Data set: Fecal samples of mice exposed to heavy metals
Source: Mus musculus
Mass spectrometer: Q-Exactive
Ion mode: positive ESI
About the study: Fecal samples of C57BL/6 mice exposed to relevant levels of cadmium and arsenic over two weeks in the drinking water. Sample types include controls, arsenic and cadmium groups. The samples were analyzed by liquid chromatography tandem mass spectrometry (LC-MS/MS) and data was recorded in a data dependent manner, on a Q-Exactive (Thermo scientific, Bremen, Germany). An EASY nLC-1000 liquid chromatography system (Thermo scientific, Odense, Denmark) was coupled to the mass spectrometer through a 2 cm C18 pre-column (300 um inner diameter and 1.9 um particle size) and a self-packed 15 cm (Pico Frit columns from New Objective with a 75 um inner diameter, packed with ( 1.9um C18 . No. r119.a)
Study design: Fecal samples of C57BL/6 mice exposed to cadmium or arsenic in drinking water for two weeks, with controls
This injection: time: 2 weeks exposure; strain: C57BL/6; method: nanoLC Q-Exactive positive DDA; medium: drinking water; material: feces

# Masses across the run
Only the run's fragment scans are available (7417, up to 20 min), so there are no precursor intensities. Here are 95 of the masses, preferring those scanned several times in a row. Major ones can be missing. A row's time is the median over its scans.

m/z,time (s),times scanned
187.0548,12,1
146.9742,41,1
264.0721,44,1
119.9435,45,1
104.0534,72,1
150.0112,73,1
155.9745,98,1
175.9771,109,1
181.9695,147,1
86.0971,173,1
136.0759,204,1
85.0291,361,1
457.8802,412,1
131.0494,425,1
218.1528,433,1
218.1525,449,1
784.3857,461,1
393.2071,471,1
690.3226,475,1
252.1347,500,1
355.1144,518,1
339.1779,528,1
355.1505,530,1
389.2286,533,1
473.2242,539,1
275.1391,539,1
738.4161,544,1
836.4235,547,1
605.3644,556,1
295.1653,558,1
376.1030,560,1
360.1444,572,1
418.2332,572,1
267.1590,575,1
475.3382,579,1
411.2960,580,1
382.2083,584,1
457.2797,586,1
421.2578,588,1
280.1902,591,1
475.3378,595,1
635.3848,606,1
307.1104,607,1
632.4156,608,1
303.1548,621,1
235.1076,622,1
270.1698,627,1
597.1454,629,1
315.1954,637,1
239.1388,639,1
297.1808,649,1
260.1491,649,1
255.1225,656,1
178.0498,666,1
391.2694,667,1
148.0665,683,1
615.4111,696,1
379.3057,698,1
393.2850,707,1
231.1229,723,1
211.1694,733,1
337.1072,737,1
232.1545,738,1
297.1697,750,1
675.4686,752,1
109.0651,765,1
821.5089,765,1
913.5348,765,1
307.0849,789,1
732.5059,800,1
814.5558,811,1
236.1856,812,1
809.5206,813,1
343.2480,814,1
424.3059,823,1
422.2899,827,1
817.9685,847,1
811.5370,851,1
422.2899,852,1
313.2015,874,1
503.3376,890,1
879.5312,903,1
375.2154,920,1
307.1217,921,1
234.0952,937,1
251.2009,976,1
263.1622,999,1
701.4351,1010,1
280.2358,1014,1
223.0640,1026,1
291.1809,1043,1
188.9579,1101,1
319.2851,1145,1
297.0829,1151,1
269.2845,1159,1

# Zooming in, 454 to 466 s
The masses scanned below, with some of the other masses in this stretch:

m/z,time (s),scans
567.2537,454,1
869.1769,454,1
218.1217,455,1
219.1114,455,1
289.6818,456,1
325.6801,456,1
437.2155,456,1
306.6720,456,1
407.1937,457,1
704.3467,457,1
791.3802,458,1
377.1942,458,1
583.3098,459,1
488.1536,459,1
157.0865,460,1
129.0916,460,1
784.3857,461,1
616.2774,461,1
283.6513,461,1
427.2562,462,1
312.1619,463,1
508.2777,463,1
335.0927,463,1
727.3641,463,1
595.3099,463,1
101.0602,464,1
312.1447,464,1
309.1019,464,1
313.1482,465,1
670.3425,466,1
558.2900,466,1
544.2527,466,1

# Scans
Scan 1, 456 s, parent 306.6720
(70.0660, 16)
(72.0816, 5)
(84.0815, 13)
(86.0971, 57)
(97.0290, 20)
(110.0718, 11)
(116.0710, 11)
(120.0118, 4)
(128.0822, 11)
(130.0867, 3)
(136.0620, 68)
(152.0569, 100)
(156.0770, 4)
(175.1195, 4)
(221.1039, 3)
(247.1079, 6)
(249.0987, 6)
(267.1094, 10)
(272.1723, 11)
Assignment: Low-mass fragments fit 86.0971 C5H12N+, 84.0815 C5H10N+, 70.0660 C4H8N+. Commonly read as 86.0971 (leucine or isoleucine immonium), 70.0660 (proline immonium), though other structures fit.

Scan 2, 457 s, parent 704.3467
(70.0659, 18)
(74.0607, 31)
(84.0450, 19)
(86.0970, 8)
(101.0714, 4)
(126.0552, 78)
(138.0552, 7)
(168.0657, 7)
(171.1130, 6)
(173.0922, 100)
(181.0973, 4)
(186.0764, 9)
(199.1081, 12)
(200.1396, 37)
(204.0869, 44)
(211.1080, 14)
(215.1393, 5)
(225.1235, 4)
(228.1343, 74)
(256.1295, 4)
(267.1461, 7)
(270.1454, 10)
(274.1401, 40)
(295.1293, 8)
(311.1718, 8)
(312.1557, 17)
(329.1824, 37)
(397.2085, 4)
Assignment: C29H50N7O13+; most likely C29H49N7O13 as [M+H]+. No structure assigned. Likely class: Carboxylic acids and derivatives.
Peaks:
70.0659: C4H8N+
74.0607: C3H8NO+
84.0450: C4H6NO+
86.0970: C5H12N+
126.0552: C6H8NO2+
138.0552: C7H8NO2+
168.0657: C8H10NO3+
171.1130: C8H15N2O2+
173.0922: C7H13N2O3+
186.0764: C8H12NO4+
199.1081: C9H15N2O3+
200.1396: C9H18N3O2+
204.0869: C8H14NO5+
211.1080: C10H15N2O3+
215.1393: C10H19N2O3+
270.1454: C12H20N3O4+
274.1401: C11H20N3O5+
295.1293: C14H19N2O5+
312.1557: C14H22N3O5+

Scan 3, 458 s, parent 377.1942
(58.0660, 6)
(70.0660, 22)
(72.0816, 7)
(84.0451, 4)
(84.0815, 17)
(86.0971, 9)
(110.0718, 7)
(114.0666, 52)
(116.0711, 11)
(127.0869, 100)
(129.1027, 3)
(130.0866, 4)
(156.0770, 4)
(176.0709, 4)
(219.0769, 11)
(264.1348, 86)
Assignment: Best ion formula, uncertain: C16H29N2O8+. The call may need more than this one scan.

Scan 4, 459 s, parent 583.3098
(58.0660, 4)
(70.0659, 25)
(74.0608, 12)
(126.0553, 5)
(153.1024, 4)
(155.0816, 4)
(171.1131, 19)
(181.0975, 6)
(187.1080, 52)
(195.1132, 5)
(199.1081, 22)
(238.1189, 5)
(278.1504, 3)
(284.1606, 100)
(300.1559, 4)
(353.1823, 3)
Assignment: Low-mass fragments fit 74.0608 C3H8NO+, 70.0659 C4H8N+. Commonly read as 70.0659 (proline immonium), though other structures fit.

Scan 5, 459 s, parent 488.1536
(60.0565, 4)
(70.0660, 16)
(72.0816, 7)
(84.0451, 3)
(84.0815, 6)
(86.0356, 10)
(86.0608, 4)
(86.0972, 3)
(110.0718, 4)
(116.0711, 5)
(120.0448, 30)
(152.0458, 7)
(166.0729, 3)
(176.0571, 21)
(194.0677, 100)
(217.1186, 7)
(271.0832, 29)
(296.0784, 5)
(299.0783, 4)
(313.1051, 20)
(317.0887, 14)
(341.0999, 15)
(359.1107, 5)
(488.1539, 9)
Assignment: Best ion formula, uncertain: C20H22N7O8+.
Peaks:
70.0660: C4H8N+
72.0816: C4H10N+
84.0815: C5H10N+
116.0711: C5H10NO2+
120.0448: C7H6NO+
152.0458: C6H6N3O2+
317.0887: C14H13N4O5+
359.1107: C15H15N6O5+
488.1539: C20H22N7O8+ (precursor)

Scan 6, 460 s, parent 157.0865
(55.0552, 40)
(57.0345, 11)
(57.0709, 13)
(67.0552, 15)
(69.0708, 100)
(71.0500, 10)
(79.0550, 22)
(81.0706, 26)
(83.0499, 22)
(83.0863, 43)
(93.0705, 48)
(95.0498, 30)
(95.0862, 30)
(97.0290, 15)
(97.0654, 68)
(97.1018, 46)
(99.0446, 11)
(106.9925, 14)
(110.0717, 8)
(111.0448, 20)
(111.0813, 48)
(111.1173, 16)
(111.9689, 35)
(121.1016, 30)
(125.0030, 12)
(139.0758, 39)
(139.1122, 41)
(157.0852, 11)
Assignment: Ion formula C8H13O3+; adduct and structure open.
Peaks:
55.0552: C4H7+
57.0345: C3H5O+
57.0709: C4H9+
67.0552: C5H7+ loss of C3H6O3
69.0708: C5H9+ loss of C3H4O3
71.0500: C4H7O+ loss of C4H6O2
79.0550: C6H7+ loss of C2H6O3
81.0706: C6H9+ loss of C2H4O3
83.0499: C5H7O+ loss of C3H6O2
83.0863: C6H11+ loss of C2H2O3
93.0705: C7H9+ loss of CH2O2 + H2O
95.0498: C6H7O+ loss of C2H6O2
95.0862: C7H11+ loss of CH2O3
97.0290: C5H5O2+ loss of C3H8O
97.0654: C6H9O+ loss of C2H4O2
99.0446: C5H7O2+ loss of C3H6O
111.0448: C6H7O2+ loss of C2H6O
111.0813: C7H11O+ loss of CH2O2
139.0758: C8H11O2+ loss of H2O
157.0852: C8H13O3+ (precursor)

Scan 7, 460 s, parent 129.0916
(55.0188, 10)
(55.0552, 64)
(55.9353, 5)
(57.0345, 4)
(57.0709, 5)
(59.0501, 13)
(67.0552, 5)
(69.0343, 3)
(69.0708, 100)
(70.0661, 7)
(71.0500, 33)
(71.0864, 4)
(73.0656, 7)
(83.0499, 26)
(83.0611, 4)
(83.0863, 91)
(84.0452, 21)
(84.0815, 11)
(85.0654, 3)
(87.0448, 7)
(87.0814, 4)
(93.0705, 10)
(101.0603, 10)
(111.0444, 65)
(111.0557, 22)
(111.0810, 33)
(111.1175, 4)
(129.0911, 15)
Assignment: Losses from the precursor: H2O to 111.0810, CH2O2 to 83.0863, C2H6O to 83.0499, C2H4O2 to 69.0708. Low-mass fragments fit 87.0448 C4H7O2+, 84.0815 C5H10N+, 84.0452 C4H6NO+, 83.0863 C6H11+, 83.0499 C5H7O+, 73.0656 C4H9O+, 71.0500 C4H7O+, 70.0661 C4H8N+, 69.0708 C5H9+, 59.0501 C3H7O+, 55.0552 C4H7+, 55.0188 C3H3O+. Commonly read as 84.0452 (glutamate or glutamine fragment), though other structures fit.

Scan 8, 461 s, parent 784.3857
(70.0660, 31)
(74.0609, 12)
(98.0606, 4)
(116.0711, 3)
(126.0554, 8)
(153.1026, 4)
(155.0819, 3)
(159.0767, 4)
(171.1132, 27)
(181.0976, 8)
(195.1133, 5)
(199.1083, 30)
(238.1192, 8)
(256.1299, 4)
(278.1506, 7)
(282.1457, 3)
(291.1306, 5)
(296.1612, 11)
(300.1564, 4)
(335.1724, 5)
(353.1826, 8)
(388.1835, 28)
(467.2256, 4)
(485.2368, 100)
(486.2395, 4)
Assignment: Low-mass fragments fit 74.0609 C3H8NO+, 70.0660 C4H8N+. Commonly read as 70.0660 (proline immonium), though other structures fit.

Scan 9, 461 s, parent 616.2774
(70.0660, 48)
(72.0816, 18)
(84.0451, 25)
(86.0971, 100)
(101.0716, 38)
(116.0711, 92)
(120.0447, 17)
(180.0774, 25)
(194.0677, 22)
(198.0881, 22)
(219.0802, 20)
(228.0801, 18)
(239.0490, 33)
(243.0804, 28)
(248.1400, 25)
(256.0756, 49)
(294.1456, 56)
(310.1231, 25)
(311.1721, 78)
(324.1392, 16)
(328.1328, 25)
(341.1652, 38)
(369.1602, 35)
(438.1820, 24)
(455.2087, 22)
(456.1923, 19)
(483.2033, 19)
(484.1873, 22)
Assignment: C25H42N7O9S+; most likely C25H41N7O9S as [M+H]+. No structure assigned.
Peaks:
70.0660: C4H8N+
72.0816: C4H10N+
84.0451: C4H6NO+
86.0971: C5H12N+
101.0716: C4H9N2O+
116.0711: C5H10NO2+
120.0447: C7H6NO+
180.0774: C8H10N3O2+
198.0881: C8H12N3O3+
248.1400: C13H18N3O2+
294.1456: C14H20N3O4+

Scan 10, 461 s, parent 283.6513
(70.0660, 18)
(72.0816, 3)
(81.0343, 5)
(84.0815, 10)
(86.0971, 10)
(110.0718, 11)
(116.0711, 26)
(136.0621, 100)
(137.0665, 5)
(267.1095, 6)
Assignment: Low-mass fragments fit 70.0660 C4H8N+. Commonly read as 70.0660 (proline immonium), though other structures fit.

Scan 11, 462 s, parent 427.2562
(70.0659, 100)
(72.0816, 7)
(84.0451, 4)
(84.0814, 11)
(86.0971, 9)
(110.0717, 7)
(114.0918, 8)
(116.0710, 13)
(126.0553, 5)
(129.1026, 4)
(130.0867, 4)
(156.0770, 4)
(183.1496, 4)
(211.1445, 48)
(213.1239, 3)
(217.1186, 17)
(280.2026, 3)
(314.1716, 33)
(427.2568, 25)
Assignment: C20H35N4O6+; most likely C20H34N4O6 as [M+H]+. No structure assigned.
Peaks:
70.0659: C4H8N+
72.0816: C4H10N+
84.0814: C5H10N+
86.0971: C5H12N+
110.0717: C5H8N3+
114.0918: C6H12NO+
116.0710: C5H10NO2+
126.0553: C6H8NO2+
130.0867: C6H12NO2+
183.1496: C10H19N2O+
211.1445: C11H19N2O2+
217.1186: C9H17N2O4+
314.1716: C14H24N3O5+
427.2568: C20H35N4O6+ (precursor)
Candidates for C20H34N4O6 [M+H]+, with the chance of each:
CC(C)CC(N)C(=O)N1CCCC1C(=O)N1CCCC1C(=O)NC(C(=O)O)C(C)O (in silico) 5%
CCC(C)C(N)C(=O)N1CCCC1C(=O)N1CCCC1C(=O)NC(C(=O)O)C(C)O (in silico) 5%
none of these 90%

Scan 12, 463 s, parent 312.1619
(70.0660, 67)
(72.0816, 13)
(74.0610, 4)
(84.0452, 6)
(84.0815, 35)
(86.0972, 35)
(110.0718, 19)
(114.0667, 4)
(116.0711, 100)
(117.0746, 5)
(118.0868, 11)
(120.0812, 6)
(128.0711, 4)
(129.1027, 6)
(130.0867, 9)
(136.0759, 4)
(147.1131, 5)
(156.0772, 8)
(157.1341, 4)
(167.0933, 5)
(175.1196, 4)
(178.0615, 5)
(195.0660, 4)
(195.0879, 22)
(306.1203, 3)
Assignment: Low-mass fragments fit 120.0812 C8H10N+, 118.0868 C5H12NO2+, 116.0711 C5H10NO2+, 86.0972 C5H12N+, 84.0815 C5H10N+, 84.0452 C4H6NO+, 72.0816 C4H10N+, 70.0660 C4H8N+. Commonly read as 86.0972 (leucine or isoleucine immonium), 84.0815 (lysine or pipecolate immonium), 70.0660 (proline immonium), though other structures fit.

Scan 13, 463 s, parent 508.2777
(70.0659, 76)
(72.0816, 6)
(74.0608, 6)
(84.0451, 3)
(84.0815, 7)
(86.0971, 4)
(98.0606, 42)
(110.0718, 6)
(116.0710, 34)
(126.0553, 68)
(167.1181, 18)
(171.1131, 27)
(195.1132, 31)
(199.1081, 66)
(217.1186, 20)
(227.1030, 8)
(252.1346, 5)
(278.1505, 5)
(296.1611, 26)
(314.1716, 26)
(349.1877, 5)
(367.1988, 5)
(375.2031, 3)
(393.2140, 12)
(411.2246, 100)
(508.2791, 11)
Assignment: C24H38N5O7+; most likely C24H37N5O7 as [M+H]+. No structure assigned. Likely class: Polypeptides.
Peaks:
70.0659: C4H8N+
72.0816: C4H10N+
74.0608: C3H8NO+
84.0815: C5H10N+
86.0971: C5H12N+
98.0606: C5H8NO+
110.0718: C5H8N3+
116.0710: C5H10NO2+
126.0553: C6H8NO2+
167.1181: C9H15N2O+
171.1131: C8H15N2O2+
195.1132: C10H15N2O2+
199.1081: C9H15N2O3+
217.1186: C9H17N2O4+
227.1030: C10H15N2O4+
252.1346: C12H18N3O3+
278.1505: C14H20N3O3+
296.1611: C14H22N3O4+
314.1716: C14H24N3O5+
349.1877: C17H25N4O4+
367.1988: C17H27N4O5+
393.2140: C19H29N4O5+
411.2246: C19H31N4O6+ loss of C5H7NO
508.2791: C24H38N5O7+ (precursor)
Candidates for C24H37N5O7 [M+H]+, with the chance of each:
CC(O)C(NC(=O)C1CCCN1C(=O)C1CCCN1C(=O)C1CCCN1)C(=O)N1CCCC1C(=O)O (in silico) 13%
CC(O)C(NC(=O)C1CCCN1C(=O)C1CCCN1)C(=O)N1CCCC1C(=O)N1CCCC1C(=O)O 10%
none of these 77%

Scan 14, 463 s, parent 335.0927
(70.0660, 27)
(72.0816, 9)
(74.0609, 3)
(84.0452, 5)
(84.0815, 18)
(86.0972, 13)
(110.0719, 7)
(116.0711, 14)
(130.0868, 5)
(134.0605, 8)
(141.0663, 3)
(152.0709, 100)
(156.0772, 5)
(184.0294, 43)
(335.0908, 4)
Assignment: Low-mass fragments fit 156.0772 C6H10N3O2+, 116.0711 C5H10NO2+, 86.0972 C5H12N+, 84.0815 C5H10N+, 84.0452 C4H6NO+, 72.0816 C4H10N+, 70.0660 C4H8N+. Commonly read as 84.0815 (lysine or pipecolate immonium), 70.0660 (proline immonium), though other structures fit.

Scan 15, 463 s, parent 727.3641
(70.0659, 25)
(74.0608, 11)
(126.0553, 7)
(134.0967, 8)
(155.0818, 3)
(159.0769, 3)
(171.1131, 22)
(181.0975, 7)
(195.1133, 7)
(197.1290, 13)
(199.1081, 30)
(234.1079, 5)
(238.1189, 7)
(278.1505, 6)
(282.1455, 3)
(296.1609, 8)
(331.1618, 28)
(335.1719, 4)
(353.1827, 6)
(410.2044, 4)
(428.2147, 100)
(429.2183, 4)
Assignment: Low-mass fragments fit 134.0967 C9H12N+, 74.0608 C3H8NO+, 70.0659 C4H8N+. Commonly read as 70.0659 (proline immonium), though other structures fit.

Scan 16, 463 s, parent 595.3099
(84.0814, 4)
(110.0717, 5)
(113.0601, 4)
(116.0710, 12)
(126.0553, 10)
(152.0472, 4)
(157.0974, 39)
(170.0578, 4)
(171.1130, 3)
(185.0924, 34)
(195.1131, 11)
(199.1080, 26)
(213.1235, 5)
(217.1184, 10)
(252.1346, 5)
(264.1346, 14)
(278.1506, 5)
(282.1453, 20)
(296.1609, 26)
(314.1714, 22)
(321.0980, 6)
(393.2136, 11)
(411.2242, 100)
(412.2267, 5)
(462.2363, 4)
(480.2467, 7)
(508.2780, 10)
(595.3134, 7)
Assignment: C27H43N6O9+; most likely C27H42N6O9 as [M+H]+. No structure assigned. Likely class: Polypeptides.
Peaks:
110.0717: C5H8N3+
116.0710: C5H10NO2+
126.0553: C6H8NO2+
157.0974: C7H13N2O2+
185.0924: C8H13N2O3+
195.1131: C10H15N2O2+
199.1080: C9H15N2O3+
213.1235: C10H17N2O3+
217.1184: C9H17N2O4+
252.1346: C12H18N3O3+
264.1346: C13H18N3O3+
278.1506: C14H20N3O3+
282.1453: C13H20N3O4+
296.1609: C14H22N3O4+
314.1714: C14H24N3O5+
480.2467: C22H34N5O7+
508.2780: C24H38N5O7+ loss of C3H5NO2
595.3134: C27H43N6O9+ (precursor)
Candidates for C27H42N6O9 [M+H]+, with the chance of each:
CC(O)C(NC(=O)C1CCCN1C(=O)C1CCCN1C(=O)C1CCCN1C(=O)C(N)CO)C(=O)N1CCCC1C(=O)O (in silico) 22%
none of these 78%

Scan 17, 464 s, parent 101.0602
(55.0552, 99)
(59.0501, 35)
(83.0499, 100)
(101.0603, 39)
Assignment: Ion formula C5H9O2+; adduct and structure open. Likely class: Lactones.
Peaks:
55.0552: C4H7+ loss of CH2O2
59.0501: C3H7O+ loss of C2H2O
83.0499: C5H7O+ loss of H2O
101.0603: C5H9O2+ (precursor)

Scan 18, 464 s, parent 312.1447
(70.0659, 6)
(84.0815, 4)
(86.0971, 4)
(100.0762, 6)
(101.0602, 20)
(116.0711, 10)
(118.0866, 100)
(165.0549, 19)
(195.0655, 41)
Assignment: Best ion formula, uncertain: C15H22NO6+.
Peaks:
70.0659: C4H8N+
100.0762: C5H10NO+
101.0602: C5H9O2+
116.0711: C5H10NO2+
118.0866: C5H12NO2+
165.0549: C9H9O3+
195.0655: C10H11O4+

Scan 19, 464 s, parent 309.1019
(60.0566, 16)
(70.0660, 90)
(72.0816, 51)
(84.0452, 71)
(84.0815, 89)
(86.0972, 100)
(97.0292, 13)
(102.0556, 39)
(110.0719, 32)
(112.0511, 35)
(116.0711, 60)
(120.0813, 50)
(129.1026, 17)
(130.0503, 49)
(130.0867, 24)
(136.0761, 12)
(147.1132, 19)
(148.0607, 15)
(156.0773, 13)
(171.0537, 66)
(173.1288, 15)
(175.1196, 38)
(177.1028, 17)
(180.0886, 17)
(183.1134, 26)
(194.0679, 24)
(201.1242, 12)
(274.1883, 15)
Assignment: Ranked ion formulas (unconfirmed): C13H17N4O3S+ 0.32. Low-mass fragments fit 130.0503 C5H8NO3+, 120.0813 C8H10N+, 116.0711 C5H10NO2+, 102.0556 C4H8NO2+, 97.0292 C5H5O2+, 86.0972 C5H12N+, 84.0815 C5H10N+, 84.0452 C4H6NO+, 72.0816 C4H10N+, 70.0660 C4H8N+. Commonly read as 120.0813 (phenylalanine immonium), 86.0972 (leucine or isoleucine immonium), 84.0815 (lysine or pipecolate immonium), though other structures fit.

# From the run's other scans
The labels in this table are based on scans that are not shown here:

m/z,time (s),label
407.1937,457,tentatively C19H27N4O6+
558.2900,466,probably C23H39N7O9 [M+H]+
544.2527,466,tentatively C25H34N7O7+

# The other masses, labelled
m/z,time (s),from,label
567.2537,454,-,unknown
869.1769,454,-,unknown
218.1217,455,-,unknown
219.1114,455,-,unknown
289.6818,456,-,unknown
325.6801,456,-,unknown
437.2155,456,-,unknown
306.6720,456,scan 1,unknown
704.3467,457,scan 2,probably C29H49N7O13 [M+H]+
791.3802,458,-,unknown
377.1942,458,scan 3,tentatively C16H29N2O8+
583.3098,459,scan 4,unknown
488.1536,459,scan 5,tentatively C20H22N7O8+
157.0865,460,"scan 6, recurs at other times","C8H13O3+ (perhaps background, or a peak's tail)"
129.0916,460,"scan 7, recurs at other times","unknown (perhaps background, or a peak's tail)"
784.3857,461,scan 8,unknown
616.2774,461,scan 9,probably C25H41N7O9S [M+H]+
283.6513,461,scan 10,unknown
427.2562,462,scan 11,probably C20H34N4O6 [M+H]+
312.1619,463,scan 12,unknown
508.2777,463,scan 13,probably C24H37N5O7 [M+H]+
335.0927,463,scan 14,unknown
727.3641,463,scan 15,unknown
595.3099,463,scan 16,probably C27H42N6O9 [M+H]+
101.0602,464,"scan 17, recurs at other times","C5H9O2+ (perhaps background, or a peak's tail)"
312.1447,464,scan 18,tentatively C15H22NO6+
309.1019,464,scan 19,unknown
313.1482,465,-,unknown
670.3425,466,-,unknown